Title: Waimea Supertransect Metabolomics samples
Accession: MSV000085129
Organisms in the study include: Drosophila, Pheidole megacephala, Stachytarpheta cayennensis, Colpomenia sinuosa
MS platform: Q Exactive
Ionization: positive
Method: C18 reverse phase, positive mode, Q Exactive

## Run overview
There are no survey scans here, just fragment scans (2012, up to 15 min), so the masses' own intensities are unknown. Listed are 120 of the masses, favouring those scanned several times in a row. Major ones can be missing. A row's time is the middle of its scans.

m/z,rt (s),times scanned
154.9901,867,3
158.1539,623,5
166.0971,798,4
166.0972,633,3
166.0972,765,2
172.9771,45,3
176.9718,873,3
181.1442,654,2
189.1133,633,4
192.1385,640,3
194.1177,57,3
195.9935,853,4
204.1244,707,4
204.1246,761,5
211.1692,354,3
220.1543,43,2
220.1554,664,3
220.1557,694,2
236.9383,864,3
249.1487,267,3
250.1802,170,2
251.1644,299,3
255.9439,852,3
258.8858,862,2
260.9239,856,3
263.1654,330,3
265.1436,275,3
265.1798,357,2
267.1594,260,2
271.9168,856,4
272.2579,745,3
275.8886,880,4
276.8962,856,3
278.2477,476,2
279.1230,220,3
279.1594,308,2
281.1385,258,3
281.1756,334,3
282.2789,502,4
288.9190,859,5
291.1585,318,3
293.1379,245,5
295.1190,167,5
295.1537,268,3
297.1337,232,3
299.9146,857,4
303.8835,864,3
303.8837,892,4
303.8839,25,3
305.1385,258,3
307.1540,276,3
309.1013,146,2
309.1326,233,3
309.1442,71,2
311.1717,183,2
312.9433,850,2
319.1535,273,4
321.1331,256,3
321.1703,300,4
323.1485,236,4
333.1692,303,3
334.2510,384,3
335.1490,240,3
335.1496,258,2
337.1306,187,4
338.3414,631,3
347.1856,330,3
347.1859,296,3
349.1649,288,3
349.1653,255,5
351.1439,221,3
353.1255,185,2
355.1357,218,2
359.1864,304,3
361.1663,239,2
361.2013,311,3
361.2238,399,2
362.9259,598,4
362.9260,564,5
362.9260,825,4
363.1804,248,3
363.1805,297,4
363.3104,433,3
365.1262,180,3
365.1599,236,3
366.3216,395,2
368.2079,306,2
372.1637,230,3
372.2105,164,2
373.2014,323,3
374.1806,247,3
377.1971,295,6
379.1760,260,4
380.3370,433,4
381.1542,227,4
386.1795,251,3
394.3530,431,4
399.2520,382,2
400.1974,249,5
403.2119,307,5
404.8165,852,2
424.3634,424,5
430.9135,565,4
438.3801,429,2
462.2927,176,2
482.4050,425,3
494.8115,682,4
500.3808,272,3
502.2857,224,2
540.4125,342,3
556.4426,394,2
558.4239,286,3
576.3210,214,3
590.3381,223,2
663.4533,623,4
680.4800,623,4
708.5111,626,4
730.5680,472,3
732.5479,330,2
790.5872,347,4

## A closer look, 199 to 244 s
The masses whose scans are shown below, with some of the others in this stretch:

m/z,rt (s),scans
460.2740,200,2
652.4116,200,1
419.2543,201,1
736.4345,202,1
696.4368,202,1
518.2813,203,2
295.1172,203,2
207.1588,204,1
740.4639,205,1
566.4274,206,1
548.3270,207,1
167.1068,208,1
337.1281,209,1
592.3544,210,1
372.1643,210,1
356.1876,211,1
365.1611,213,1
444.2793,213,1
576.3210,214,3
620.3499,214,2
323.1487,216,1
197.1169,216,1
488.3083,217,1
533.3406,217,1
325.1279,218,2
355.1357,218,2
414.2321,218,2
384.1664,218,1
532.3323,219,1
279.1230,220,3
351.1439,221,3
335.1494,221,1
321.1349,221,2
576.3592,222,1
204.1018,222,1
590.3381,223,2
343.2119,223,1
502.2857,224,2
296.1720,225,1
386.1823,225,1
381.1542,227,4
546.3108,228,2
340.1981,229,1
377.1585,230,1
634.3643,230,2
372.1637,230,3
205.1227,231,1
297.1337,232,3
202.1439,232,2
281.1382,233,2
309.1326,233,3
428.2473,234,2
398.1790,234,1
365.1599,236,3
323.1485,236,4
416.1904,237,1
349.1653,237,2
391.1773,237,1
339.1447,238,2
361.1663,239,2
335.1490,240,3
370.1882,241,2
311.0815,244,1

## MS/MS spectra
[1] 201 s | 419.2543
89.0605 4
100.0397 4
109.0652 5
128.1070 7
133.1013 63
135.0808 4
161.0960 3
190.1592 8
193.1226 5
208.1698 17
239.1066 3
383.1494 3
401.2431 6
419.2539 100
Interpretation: Tentative formulas, best first: C23H35N2O5+ 0.76. The first would be C23H34N2O5 as [M+H]+. Under C23H35N2O5+: peaks explained: 401.2431 C23H33N2O4+, 208.1698 C13H22NO+, 193.1226 C12H17O2+, 190.1592 C13H20N+, 161.0960 C11H13O+, 135.0808 C9H11O+, 133.1013 C10H13+, 128.1070 C7H14NO+, 109.0652 C7H9O+, 100.0397 C4H6NO2+.

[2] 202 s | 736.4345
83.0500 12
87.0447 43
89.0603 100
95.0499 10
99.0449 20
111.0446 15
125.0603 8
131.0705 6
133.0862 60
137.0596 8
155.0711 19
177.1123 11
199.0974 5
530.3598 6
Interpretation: C32H66NO17+; most likely C32H62O17 as [M+NH4]+. No structure assigned. Confidence 0.85.
Ranked candidates for C32H62O17 [M+NH4]+: OCCOCCOCCOCCOCCOCCOCCOC1COC2C(OCCOCCOCCOCCOCCOCCO)COC12 (in silico): 12%; none of these: 88%
Peaks: 199.0974 = C10H15O4+; 177.1123 = C8H17O4+; 155.0711 = C8H11O3+; 137.0596 = C8H9O2+; 133.0862 = C6H13O3+; 131.0705 = C6H11O3+; 125.0603 = C7H9O2+; 111.0446 = C6H7O2+; 99.0449 = C5H7O2+; 95.0499 = C6H7O+; 89.0603 = C4H9O2+; 87.0447 = C4H7O2+; 83.0500 = C5H7O+

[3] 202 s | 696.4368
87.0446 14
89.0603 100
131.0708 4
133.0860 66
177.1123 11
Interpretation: Likely HO-PEG15-OH, OCCOCCOCCOCCOCCOCCOCCOCCOCCOCCOCCOCCOCCOCCOCCO (C30H62O16, [M+NH4]+). Confidence 0.89. Likely class: Organooxygen compounds.
Ranked candidates for C30H62O16 [M+NH4]+: HO-PEG15-OH, OCCOCCOCCOCCOCCOCCOCCOCCOCCOCCOCCOCCOCCOCCOCCO: 89%; none of these: 11%
Peaks: 177.1123 = C8H17O4+ (piece *CCOCCOCCOCCO); 133.0860 = C6H13O3+ (piece *CCOCCOCCO); 131.0708 = C6H11O3+; 89.0603 = C4H9O2+ (piece *CCOCCO); 87.0446 = C4H7O2+

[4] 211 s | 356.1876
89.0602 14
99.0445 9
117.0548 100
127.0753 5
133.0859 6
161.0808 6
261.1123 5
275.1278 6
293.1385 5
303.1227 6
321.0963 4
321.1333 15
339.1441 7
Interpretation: Low-mass fragments fit 117.0548 C5H9O3+, 99.0445 C5H7O2+, 89.0602 C4H9O2+.

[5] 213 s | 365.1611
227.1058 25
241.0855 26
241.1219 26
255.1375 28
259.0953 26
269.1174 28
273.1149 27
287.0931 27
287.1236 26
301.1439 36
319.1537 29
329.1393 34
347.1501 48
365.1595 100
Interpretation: C19H25O7+; most likely C19H24O7 as [M+H]+. No structure assigned. A better scan would help confirm this. Confidence 0.89.
Peaks: 365.1595 = precursor; 347.1501 = C19H23O6+; 329.1393 = C19H21O5+; 319.1537 = C18H23O5+; 301.1439 = C18H21O4+; 287.0931 = C16H15O5+; 269.1174 = C17H17O3+; 255.1375 = C17H19O2+; 241.1219 = C16H17O2+

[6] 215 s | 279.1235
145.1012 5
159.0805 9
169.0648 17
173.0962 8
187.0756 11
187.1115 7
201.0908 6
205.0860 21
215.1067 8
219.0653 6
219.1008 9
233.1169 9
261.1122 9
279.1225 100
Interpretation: Ion formula C15H19O5+; adduct and structure open. Confidence 1.00.
Peaks: 279.1225 = precursor; 261.1122 = C15H17O4+; 233.1169 = C14H17O3+; 219.0653 = C12H11O4+; 215.1067 = C14H15O2+; 205.0860 = C12H13O3+; 201.0908 = C13H13O2+; 187.1115 = C13H15O+; 187.0756 = C12H11O2+; 173.0962 = C12H13O+; 169.0648 = C12H9O+; 159.0805 = C11H11O+; 145.1012 = C11H13+

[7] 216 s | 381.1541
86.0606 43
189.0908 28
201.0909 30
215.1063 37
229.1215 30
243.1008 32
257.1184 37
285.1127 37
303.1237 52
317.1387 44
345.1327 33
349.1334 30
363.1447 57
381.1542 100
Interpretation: Ion formula C19H25O8+; adduct and structure open. Confidence 0.99.
Peaks: 381.1542 = precursor; 363.1447 = C19H23O7+; 345.1327 = C19H21O6+; 317.1387 = C18H21O5+; 303.1237 = C17H19O5+; 285.1127 = C17H17O4+; 257.1184 = C16H17O3+; 215.1063 = C14H15O2+; 201.0909 = C13H13O2+; 189.0908 = C12H13O2+

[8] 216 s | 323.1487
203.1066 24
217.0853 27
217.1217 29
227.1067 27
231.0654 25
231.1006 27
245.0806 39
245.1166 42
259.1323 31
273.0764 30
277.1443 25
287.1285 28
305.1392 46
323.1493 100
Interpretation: Reads as metal adduct ion. Confidence 0.58.

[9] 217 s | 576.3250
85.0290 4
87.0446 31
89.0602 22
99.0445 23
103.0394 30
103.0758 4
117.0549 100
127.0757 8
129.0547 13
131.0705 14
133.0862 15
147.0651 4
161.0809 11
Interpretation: C24H50NO14+; most likely C24H46O14 as [M+NH4]+. No structure assigned. Confidence 0.80. Likely class: Carboxylic acids and derivatives.
Peaks: 161.0809 = C7H13O4+; 147.0651 = C6H11O4+; 133.0862 = C6H13O3+; 131.0705 = C6H11O3+; 129.0547 = C6H9O3+; 127.0757 = C7H11O2+; 117.0549 = C5H9O3+; 103.0758 = C5H11O2+; 103.0394 = C4H7O3+; 99.0445 = C5H7O2+; 89.0602 = C4H9O2+; 87.0446 = C4H7O2+; 85.0290 = C4H5O2+

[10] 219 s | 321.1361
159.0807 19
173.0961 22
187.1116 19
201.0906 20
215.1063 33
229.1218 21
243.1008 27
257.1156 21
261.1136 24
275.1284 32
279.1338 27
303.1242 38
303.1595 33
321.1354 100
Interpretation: Reads as metal adduct ion. Confidence 0.56.

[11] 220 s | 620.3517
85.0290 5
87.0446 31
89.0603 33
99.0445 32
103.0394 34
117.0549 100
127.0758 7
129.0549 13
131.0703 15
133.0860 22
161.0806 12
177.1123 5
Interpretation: C26H54NO15+; most likely C26H50O15 as [M+NH4]+. No structure assigned. Confidence 0.95. Likely class: Carboxylic acids and derivatives.
Ranked candidates for C26H50O15 [M+NH4]+: O=C(O)CCOCCOCCOCCOCCOCCOCCOCCOCCOCCOCCOCCC(=O)O: 46%; COC(=O)COCCOCCOCCOCCOCCOCCOCCOCCOCCOCCOCC(=O)OC: 3%; none of these: 51%
Peaks: 177.1123 = C8H17O4+; 161.0806 = C7H13O4+; 133.0860 = C6H13O3+; 131.0703 = C6H11O3+; 129.0549 = C6H9O3+; 127.0758 = C7H11O2+; 117.0549 = C5H9O3+; 103.0394 = C4H7O3+; 99.0445 = C5H7O2+; 89.0603 = C4H9O2+; 87.0446 = C4H7O2+; 85.0290 = C4H5O2+

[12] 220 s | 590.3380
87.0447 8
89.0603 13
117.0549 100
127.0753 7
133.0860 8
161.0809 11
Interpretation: C25H52NO14+; most likely C25H48O14 as [M+NH4]+. No structure assigned. Confidence 0.93. Likely class: Carboxylic acids and derivatives.
Ranked candidates for C25H48O14 [M+NH4]+: COC(=O)CCOCCOCCOCCOCCOCCOCCOCCOCCOCCOCCC(=O)O: 26%; CC(=O)OCCOCCOCCOCCOCCOCCOCCOCCOCCOCCOCCC(=O)O: 5%; COC(=O)CCOCCOCCOCCOCCOCCOCCOCCOCCOCCOCC(=O)OC: 3%; none of these: 66%
Peaks: 161.0809 = C7H13O4+; 133.0860 = C6H13O3+; 127.0753 = C7H11O2+; 117.0549 = C5H9O3+; 89.0603 = C4H9O2+; 87.0447 = C4H7O2+

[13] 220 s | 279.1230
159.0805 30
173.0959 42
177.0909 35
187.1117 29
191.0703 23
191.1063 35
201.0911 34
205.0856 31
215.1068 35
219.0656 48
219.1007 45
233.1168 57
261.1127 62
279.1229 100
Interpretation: Ion formula C15H19O5+; adduct and structure open. Confidence 1.00.
Peaks: 279.1229 = precursor; 261.1127 = C15H17O4+; 233.1168 = C14H17O3+; 219.0656 = C12H11O4+; 215.1068 = C14H15O2+; 205.0856 = C12H13O3+; 201.0911 = C13H13O2+; 191.1063 = C12H15O2+; 191.0703 = C11H11O3+; 187.1117 = C13H15O+; 177.0909 = C11H13O2+; 173.0959 = C12H13O+; 159.0805 = C11H11O+

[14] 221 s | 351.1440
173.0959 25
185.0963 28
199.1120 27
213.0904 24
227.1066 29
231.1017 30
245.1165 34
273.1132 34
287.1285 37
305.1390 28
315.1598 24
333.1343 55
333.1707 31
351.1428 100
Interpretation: C18H23O7+; most likely C18H22O7 as [M+H]+. No structure assigned. Confidence 0.84.
Peaks: 351.1428 = precursor; 333.1343 = C18H21O6+; 305.1390 = C17H21O5+; 287.1285 = C17H19O4+; 273.1132 = C16H17O4+; 231.1017 = C14H15O3+; 227.1066 = C15H15O2+; 199.1120 = C14H15O+; 185.0963 = C13H13O+; 173.0959 = C12H13O+

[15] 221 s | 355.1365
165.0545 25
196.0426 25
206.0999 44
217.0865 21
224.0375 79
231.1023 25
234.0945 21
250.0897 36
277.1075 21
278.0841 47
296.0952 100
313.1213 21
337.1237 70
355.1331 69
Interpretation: Probably not a sample metabolite as such: calcium adduct ion, CaC15H27N2O3S+. Confidence 0.61.

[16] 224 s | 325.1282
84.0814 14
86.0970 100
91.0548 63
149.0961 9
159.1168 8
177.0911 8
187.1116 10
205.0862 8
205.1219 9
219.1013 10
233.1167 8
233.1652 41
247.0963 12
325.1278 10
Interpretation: Low-mass fragments fit 159.1168 C12H15+, 91.0548 C7H7+, 86.0970 C5H12N+, 84.0814 C5H10N+. Commonly read as 91.0548 (benzyl or tropylium), 86.0970 (leucine or isoleucine immonium), though other structures fit.

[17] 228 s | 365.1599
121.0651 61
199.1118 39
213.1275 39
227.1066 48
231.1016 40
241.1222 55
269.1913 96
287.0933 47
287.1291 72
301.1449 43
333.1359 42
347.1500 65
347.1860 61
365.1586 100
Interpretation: C19H25O7+; most likely C19H24O7 as [M+H]+. No structure assigned. Confidence 0.84.
Peaks: 365.1586 = precursor; 347.1500 = C19H23O6+; 333.1359 = C18H21O6+; 301.1449 = C18H21O4+; 287.1291 = C17H19O4+; 287.0933 = C16H15O5+; 241.1222 = C16H17O2+; 231.1016 = C14H15O3+; 227.1066 = C15H15O2+; 213.1275 = C15H17O+; 199.1118 = C14H15O+; 121.0651 = C8H9O+

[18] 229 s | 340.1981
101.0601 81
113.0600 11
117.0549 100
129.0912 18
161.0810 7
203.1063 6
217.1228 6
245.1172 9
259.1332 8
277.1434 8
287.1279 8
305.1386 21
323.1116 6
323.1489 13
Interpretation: Low-mass fragments fit 117.0549 C5H9O3+, 101.0601 C5H9O2+.

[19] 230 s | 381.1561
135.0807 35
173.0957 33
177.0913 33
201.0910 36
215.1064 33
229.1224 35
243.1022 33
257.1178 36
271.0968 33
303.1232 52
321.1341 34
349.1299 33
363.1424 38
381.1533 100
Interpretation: C19H25O8+; most likely C19H24O8 as [M+H]+. No structure assigned. Confidence 0.89.
Peaks: 381.1533 = precursor; 349.1299 = C18H21O7+; 321.1341 = C17H21O6+; 303.1232 = C17H19O5+; 271.0968 = C16H15O4+; 257.1178 = C16H17O3+; 243.1022 = C15H15O3+; 229.1224 = C15H17O2+; 215.1064 = C14H15O2+; 201.0910 = C13H13O2+; 177.0913 = C11H13O2+; 173.0957 = C12H13O+; 135.0807 = C9H11O+

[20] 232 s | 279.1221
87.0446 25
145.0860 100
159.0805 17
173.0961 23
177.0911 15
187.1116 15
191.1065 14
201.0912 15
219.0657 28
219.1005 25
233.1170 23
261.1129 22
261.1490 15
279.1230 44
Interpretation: Ion formula C15H19O5+; adduct and structure open. A better scan would help confirm this. Confidence 0.98.
Peaks: 279.1230 = precursor; 261.1129 = C15H17O4+; 233.1170 = C14H17O3+; 219.0657 = C12H11O4+; 201.0912 = C13H13O2+; 191.1065 = C12H15O2+; 187.1116 = C13H15O+; 177.0911 = C11H13O2+; 173.0961 = C12H13O+; 159.0805 = C11H11O+; 145.0860 = C7H13O3+; 87.0446 = C4H7O2+

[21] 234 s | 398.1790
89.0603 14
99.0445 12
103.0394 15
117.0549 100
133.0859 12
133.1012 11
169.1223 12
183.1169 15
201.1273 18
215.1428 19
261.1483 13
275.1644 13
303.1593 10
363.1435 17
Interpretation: C19H28NO8+; most likely C19H24O8 as [M+NH4]+. No structure assigned. A better scan would help confirm this. Confidence 0.78.
Peaks: 363.1435 = C19H23O7+; 303.1593 = C18H23O4+; 275.1644 = C17H23O3+; 261.1483 = C16H21O3+; 215.1428 = C15H19O+; 201.1273 = C14H17O+; 183.1169 = C14H15+; 169.1223 = C10H17O2+; 133.1012 = C10H13+; 133.0859 = C6H13O3+; 117.0549 = C5H9O3+; 103.0394 = C4H7O3+; 99.0445 = C5H7O2+; 89.0603 = C4H9O2+

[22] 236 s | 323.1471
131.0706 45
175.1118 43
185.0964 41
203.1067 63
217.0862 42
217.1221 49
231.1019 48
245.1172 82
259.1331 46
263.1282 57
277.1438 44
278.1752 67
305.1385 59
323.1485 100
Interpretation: C17H23O6+; most likely C17H22O6 as [M+H]+. No structure assigned. Confidence 0.86.
Peaks: 323.1485 = precursor; 305.1385 = C17H21O5+; 277.1438 = C16H21O4+; 263.1282 = C15H19O4+; 259.1331 = C16H19O3+; 245.1172 = C15H17O3+; 231.1019 = C14H15O3+; 217.1221 = C14H17O2+; 217.0862 = C13H13O3+; 203.1067 = C13H15O2+; 185.0964 = C13H13O+; 175.1118 = C12H15O+; 131.0706 = C6H11O3+

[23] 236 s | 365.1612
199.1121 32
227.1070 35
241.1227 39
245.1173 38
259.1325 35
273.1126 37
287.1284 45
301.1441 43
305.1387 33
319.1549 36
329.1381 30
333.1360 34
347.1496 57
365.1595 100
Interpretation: C19H25O7+; most likely C19H24O7 as [M+H]+. No structure assigned. Confidence 0.82.
Peaks: 365.1595 = precursor; 347.1496 = C19H23O6+; 333.1360 = C18H21O6+; 329.1381 = C19H21O5+; 319.1549 = C18H23O5+; 305.1387 = C17H21O5+; 301.1441 = C18H21O4+; 287.1284 = C17H19O4+; 273.1126 = C16H17O4+; 259.1325 = C16H19O3+; 245.1173 = C15H17O3+; 241.1227 = C16H17O2+; 227.1070 = C15H15O2+; 199.1121 = C14H15O+

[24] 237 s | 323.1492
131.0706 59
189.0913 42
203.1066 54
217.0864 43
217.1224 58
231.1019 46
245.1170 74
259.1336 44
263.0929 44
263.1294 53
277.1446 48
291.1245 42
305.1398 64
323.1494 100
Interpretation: C17H23O6+; most likely C17H22O6 as [M+H]+. No structure assigned. Confidence 0.83.
Peaks: 323.1494 = precursor; 305.1398 = C17H21O5+; 291.1245 = C16H19O5+; 277.1446 = C16H21O4+; 263.1294 = C15H19O4+; 263.0929 = C14H15O5+; 259.1336 = C16H19O3+; 245.1170 = C15H17O3+; 231.1019 = C14H15O3+; 217.1224 = C14H17O2+; 217.0864 = C13H13O3+; 203.1066 = C13H15O2+; 189.0913 = C12H13O2+; 131.0706 = C6H11O3+

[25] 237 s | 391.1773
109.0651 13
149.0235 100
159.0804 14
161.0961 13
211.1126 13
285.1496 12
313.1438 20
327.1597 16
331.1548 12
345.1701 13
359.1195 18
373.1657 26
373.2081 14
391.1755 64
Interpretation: C21H27O7+; most likely C21H26O7 as [M+H]+. No structure assigned. A better scan would help confirm this. Confidence 0.84.
Ranked candidates for C21H26O7 [M+H]+: Salvinorin B, COC(=O)C1CC(O)C(=O)C2C1(C)CCC1C(=O)OC(c3ccoc3)CC12C: 20%; none of these: 80%
Peaks: 391.1755 = precursor; 373.1657 = C21H25O6+; 345.1701 = C20H25O5+; 331.1548 = C19H23O5+; 327.1597 = C20H23O4+; 313.1438 = C19H21O4+; 285.1496 = C18H21O3+; 211.1126 = C15H15O+; 161.0961 = C11H13O+; 159.0804 = C11H11O+; 149.0235 = C8H5O3+; 109.0651 = C7H9O+

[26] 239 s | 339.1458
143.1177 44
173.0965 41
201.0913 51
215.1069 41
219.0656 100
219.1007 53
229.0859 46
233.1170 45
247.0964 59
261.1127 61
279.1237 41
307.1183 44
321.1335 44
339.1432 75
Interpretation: C17H23O7+; most likely C17H22O7 as [M+H]+. No structure assigned. Confidence 0.85.
Peaks: 339.1432 = precursor; 321.1335 = C17H21O6+; 307.1183 = C16H19O6+; 279.1237 = C15H19O5+; 261.1127 = C15H17O4+; 247.0964 = C14H15O4+; 233.1170 = C14H17O3+; 229.0859 = C14H13O3+; 219.0656 = C12H11O4+; 215.1069 = C14H15O2+; 201.0913 = C13H13O2+; 173.0965 = C12H13O+

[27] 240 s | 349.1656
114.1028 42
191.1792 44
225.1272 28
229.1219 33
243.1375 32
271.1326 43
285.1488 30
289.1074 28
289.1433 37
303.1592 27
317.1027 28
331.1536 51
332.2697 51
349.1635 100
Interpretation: Reads as metal adduct ion. Confidence 0.54.

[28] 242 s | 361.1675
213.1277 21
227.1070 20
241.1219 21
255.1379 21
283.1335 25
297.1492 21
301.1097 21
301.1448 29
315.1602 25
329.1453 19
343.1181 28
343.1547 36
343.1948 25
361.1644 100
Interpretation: Probably not a sample metabolite as such: calcium adduct ion, CaC17H30O4Na+. Confidence 0.52.

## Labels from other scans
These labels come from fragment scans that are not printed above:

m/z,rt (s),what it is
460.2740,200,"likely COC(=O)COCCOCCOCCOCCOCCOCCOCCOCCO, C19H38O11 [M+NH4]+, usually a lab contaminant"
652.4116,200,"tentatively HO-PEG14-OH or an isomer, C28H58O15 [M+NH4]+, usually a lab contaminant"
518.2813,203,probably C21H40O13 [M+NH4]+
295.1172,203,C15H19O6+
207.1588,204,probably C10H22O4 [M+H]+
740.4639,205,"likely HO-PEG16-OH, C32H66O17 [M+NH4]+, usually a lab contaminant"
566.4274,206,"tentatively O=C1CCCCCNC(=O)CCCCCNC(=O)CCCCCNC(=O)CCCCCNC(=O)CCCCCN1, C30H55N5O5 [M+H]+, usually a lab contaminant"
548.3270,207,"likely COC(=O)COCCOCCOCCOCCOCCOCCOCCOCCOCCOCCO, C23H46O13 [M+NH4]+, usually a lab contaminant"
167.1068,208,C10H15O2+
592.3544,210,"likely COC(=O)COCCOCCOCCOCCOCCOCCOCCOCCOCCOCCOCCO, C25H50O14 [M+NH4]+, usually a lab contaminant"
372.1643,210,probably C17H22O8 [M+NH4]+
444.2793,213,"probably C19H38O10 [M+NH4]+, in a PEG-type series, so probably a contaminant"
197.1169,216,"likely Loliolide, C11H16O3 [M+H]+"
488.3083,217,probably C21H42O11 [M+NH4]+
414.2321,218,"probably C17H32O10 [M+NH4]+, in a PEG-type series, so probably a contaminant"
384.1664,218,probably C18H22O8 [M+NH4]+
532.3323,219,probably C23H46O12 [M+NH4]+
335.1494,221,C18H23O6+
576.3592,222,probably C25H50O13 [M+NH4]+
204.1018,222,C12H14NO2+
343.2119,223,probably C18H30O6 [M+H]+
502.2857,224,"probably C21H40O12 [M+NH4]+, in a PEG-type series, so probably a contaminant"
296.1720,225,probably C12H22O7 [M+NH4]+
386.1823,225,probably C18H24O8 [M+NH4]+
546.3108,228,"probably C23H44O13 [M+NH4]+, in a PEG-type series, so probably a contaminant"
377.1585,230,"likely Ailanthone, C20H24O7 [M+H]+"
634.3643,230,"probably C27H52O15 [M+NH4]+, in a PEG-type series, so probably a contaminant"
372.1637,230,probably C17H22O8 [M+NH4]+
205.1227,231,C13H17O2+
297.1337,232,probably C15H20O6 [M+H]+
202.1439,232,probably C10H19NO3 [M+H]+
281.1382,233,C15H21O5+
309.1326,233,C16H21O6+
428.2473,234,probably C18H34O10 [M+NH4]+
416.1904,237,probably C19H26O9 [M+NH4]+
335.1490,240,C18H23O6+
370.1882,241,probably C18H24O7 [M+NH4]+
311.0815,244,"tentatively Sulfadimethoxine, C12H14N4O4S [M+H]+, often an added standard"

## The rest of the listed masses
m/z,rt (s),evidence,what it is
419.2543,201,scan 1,not assigned
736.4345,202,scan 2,probably C32H62O17 [M+NH4]+
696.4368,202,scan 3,"likely HO-PEG15-OH, C30H62O16 [M+NH4]+, usually a lab contaminant"
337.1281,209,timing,probably [M+H-H2O]+ of the molecule that gives 372.1643 (C17H22O8)
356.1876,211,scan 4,not assigned
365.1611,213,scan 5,probably C19H24O7 [M+H]+
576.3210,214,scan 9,probably C24H46O14 [M+NH4]+
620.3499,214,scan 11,probably C26H50O15 [M+NH4]+
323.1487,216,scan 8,probably a metal adduct ion
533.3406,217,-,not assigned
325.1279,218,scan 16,not assigned
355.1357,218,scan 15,probably a calcium adduct ion
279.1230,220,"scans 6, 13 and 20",C15H19O5+
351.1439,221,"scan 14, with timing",probably [M+H-H2O]+ of the molecule that gives 386.1823 (C18H24O8)
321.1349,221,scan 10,probably a metal adduct ion
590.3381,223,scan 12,"probably C25H48O14 [M+NH4]+, in a PEG-type series, so probably a contaminant"
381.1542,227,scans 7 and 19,probably C19H24O8 [M+H]+
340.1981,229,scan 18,not assigned
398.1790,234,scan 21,probably C19H24O8 [M+NH4]+
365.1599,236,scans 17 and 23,probably C19H24O7 [M+H]+
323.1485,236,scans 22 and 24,probably C17H22O6 [M+H]+
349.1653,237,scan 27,probably a metal adduct ion
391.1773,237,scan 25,probably C21H26O7 [M+H]+
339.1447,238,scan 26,probably C17H22O7 [M+H]+
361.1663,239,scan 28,probably a calcium adduct ion

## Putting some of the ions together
- At 210 s, 2 masses probably come from one molecule, C17H22O8: 372.1643 [M+NH4]+ and 337.1281 [M+H-H2O]+.
- At 225 s, 2 masses probably come from one molecule, C18H24O8: 386.1823 [M+NH4]+ and 351.1439 [M+H-H2O]+.